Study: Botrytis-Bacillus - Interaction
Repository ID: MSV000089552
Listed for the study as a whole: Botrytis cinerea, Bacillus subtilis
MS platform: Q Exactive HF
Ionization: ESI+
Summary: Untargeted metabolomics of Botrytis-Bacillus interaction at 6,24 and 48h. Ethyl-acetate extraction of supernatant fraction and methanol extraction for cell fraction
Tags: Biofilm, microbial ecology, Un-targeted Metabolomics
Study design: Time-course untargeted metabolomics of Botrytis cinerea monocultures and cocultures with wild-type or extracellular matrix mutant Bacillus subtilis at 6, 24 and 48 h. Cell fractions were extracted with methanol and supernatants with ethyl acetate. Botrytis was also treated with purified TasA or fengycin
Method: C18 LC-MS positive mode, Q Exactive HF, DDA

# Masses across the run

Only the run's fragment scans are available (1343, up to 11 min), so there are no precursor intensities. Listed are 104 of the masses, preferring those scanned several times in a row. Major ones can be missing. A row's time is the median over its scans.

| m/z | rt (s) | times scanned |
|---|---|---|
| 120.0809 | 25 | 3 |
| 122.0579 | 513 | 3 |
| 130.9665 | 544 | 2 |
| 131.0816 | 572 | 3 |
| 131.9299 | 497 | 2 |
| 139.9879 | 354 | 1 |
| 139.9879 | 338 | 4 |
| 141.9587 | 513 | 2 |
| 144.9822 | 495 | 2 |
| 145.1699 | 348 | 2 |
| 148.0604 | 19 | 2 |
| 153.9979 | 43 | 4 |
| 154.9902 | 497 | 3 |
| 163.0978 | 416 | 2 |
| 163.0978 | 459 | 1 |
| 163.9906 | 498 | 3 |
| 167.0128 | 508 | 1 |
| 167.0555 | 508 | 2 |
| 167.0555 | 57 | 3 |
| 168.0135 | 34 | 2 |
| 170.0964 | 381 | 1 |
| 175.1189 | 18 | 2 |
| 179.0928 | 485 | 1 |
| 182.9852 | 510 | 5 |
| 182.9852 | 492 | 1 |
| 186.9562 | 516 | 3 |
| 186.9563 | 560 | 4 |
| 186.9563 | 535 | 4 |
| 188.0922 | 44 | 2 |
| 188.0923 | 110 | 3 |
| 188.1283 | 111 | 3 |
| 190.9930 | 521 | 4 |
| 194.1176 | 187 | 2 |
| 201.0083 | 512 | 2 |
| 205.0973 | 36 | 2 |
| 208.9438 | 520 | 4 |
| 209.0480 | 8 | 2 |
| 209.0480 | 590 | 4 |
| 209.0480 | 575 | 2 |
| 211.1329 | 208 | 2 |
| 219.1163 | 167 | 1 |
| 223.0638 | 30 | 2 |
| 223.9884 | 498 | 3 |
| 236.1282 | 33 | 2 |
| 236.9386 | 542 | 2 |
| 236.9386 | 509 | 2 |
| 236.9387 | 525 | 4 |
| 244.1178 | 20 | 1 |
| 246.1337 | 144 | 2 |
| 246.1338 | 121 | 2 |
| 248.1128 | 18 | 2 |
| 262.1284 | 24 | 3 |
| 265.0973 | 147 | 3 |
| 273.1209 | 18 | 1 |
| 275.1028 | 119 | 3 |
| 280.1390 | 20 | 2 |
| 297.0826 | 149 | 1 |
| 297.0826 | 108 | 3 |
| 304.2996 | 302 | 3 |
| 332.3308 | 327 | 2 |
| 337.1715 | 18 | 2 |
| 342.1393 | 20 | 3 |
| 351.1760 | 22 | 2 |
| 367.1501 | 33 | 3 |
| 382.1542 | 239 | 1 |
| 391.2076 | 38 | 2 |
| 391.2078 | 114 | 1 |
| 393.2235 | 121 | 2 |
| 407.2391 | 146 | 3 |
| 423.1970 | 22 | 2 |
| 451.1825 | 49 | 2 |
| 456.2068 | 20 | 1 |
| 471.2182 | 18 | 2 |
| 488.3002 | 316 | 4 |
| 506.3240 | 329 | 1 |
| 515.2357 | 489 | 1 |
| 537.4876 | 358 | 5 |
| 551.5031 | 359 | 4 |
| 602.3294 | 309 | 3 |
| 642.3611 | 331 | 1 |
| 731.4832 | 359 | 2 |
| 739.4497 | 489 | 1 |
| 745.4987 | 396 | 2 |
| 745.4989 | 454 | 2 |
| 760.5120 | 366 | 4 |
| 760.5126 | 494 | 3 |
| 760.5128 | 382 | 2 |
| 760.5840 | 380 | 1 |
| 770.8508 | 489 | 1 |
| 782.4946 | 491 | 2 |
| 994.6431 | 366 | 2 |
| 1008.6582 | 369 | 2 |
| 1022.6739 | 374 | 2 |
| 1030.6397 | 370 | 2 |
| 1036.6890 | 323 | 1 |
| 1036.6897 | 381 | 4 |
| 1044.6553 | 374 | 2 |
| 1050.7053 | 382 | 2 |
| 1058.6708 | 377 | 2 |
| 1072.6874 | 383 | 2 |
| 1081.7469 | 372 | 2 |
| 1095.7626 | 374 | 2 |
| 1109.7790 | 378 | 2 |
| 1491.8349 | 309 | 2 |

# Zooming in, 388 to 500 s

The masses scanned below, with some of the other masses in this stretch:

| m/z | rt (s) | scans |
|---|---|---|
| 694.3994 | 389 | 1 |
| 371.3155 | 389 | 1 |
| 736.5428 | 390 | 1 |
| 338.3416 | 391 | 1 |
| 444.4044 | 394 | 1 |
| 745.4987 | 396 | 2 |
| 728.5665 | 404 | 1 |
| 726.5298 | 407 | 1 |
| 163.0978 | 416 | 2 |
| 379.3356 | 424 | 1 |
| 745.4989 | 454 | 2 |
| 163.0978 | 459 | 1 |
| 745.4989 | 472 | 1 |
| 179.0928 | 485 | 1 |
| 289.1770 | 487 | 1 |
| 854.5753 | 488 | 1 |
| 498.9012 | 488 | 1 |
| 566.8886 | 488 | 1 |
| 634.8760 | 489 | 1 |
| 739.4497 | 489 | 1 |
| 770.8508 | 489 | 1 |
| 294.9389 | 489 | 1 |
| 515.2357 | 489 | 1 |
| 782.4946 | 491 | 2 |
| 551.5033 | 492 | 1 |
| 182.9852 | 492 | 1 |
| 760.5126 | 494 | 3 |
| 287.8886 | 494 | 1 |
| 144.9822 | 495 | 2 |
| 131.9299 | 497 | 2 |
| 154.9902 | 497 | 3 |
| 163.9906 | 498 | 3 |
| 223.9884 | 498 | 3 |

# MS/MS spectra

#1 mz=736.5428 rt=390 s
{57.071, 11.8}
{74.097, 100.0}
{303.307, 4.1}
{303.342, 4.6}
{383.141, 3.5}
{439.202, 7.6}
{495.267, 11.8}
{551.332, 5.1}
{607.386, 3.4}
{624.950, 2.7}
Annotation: Best ion formula, uncertain: C51H71NNaO+. This scan alone may not settle the call.
Peaks:
57.071 C4H9+
74.097 C4H12N+
495.267 C35H36NaO+

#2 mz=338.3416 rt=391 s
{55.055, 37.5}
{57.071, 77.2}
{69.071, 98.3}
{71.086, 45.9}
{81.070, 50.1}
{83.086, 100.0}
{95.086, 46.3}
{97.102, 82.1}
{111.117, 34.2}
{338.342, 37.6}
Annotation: Likely formula C22H43NO ([M+H]+, ion C22H44NO+).
Peaks:
55.055 C4H7+
57.071 C4H9+
69.071 C5H9+
71.086 C5H11+
81.070 C6H9+
83.086 C6H11+
95.086 C7H11+
97.102 C7H13+
111.117 C8H15+
338.342 C22H44NO+ (precursor)

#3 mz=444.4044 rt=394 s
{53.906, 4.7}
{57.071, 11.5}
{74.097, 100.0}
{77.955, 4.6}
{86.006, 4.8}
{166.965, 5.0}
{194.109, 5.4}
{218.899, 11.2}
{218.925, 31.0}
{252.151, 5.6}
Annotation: Composition C26H54NO4+; not identified further. This scan alone may not settle the call.
Peaks:
57.071 C4H9+
74.097 C4H12N+
Structure candidates for C26H53NO4 [M+H]+, most likely first:
(1-hydroxy-3-octadecoxypropan-2-yl) N-butylcarbamate, CCCCCCCCCCCCCCCCCCOCC(CO)OC(=O)NCCCC: 18%
other: 82%

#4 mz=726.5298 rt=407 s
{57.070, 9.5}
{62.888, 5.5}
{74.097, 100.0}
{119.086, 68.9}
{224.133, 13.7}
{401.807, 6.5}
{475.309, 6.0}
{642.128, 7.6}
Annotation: Fragments with one fitting formula: 119.086 C9H11+, 74.097 C4H12N+, 57.070 C4H9+.

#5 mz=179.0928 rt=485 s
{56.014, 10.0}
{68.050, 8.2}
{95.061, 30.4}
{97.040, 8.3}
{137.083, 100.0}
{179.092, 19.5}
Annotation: Likely formula C8H10N4O ([M+H]+, ion C8H11N4O+).
Peaks:
56.014 C2H2NO+
68.050 C4H6N+
95.061 C5H7N2+
97.040 C4H5N2O+
137.083 C6H9N4+
179.092 C8H11N4O+ (precursor)

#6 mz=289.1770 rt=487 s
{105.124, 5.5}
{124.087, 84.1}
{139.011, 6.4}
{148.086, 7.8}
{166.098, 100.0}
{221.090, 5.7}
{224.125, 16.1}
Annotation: Likely formula C14H20N6O ([M+H]+, ion C14H21N6O+).
Peaks:
124.087 C6H10N3+
148.086 C8H10N3+
166.098 C8H12N3O+

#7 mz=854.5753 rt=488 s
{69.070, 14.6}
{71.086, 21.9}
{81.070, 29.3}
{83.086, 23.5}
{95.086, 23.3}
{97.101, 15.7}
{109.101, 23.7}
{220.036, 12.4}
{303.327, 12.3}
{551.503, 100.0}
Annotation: Likely formula C43H84NO13P ([M+H]+, ion C43H85NO13P+).
Peaks:
69.070 C5H9+
71.086 C5H11+
81.070 C6H9+
83.086 C6H11+
95.086 C7H11+
97.101 C7H13+
109.101 C8H13+
220.036 C7H11NO5P+
551.503 C35H67O4+
Structure candidates for C43H84NO13P [M+H]+, most likely first:
CCCCCCCCCCCCCCCC(=O)OCC(COP(=O)(O)OCCNCC1(O)OCC(O)C(O)C1O)OC(=O)CCCCCCCCCCCCCCC: 60%
other: 40%

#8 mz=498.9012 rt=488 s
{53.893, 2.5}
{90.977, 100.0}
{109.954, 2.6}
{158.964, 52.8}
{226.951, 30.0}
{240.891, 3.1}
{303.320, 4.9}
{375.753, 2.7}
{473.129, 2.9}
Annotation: Likely salt cluster ion.

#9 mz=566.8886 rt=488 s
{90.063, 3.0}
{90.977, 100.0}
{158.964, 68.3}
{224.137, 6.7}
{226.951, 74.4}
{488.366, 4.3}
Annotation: Likely salt cluster ion.

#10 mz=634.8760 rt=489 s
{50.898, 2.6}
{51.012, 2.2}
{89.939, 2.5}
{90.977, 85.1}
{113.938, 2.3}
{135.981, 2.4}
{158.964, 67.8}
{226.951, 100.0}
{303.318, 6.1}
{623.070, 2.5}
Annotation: Likely salt cluster ion.

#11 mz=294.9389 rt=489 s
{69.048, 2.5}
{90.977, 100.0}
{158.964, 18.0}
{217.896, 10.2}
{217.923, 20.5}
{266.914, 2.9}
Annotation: Likely salt cluster ion.

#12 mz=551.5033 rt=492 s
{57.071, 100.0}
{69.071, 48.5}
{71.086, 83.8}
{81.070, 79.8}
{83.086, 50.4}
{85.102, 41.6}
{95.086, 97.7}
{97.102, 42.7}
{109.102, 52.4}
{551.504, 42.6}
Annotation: Best ion formula, uncertain: C35H67O4+.
Peaks:
57.071 C4H9+
69.071 C5H9+
71.086 C5H11+
81.070 C6H9+
83.086 C6H11+
85.102 C6H13+
95.086 C7H11+
97.102 C7H13+
109.102 C8H13+
551.504 C35H67O4+ (precursor)

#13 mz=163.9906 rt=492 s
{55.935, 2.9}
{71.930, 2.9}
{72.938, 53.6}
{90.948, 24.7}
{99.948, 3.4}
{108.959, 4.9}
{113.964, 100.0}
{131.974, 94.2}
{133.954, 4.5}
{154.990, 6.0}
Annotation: Likely inorganic or metal-containing ion.

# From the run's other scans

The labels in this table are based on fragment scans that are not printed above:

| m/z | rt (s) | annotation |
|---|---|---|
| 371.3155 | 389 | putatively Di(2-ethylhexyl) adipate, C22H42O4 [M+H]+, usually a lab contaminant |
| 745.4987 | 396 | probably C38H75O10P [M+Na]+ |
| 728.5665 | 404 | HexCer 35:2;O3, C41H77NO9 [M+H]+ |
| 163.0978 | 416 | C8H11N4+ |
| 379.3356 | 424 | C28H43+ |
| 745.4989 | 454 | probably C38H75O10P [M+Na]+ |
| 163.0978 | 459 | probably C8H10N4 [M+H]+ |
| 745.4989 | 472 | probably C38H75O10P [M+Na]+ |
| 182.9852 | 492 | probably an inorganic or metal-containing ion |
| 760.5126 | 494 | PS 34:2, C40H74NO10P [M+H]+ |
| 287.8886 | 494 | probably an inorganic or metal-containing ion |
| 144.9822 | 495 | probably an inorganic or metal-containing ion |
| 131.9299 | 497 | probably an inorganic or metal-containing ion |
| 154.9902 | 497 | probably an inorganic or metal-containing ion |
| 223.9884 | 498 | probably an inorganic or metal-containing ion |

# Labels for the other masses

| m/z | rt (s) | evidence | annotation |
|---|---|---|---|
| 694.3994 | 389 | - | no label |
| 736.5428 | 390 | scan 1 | tentatively C51H71NNaO+ |
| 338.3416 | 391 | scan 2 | probably C22H43NO [M+H]+ |
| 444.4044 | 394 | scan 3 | probably C26H54NO4+ |
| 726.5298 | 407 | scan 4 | no label |
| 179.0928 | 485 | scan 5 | probably C8H10N4O [M+H]+ |
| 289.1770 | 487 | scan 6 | probably C14H20N6O [M+H]+ |
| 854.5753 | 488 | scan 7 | probably C43H84NO13P [M+H]+ |
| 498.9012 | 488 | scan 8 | probably a salt cluster ion |
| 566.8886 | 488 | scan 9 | probably a salt cluster ion |
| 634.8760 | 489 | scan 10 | probably a salt cluster ion |
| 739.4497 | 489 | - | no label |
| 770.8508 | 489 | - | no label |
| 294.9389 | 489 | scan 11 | probably a salt cluster ion |
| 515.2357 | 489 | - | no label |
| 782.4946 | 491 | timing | probably [M+Na]+ of the molecule that gives 760.5126 (PS 34:2) |
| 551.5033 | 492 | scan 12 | tentatively C35H67O4+ |
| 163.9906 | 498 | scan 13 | probably an inorganic or metal-containing ion |

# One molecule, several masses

- At 494 s, 2 masses probably come from one molecule, PS 34:2 (C40H74NO10P): 760.5126 [M+H]+ and 782.4946 [M+Na]+.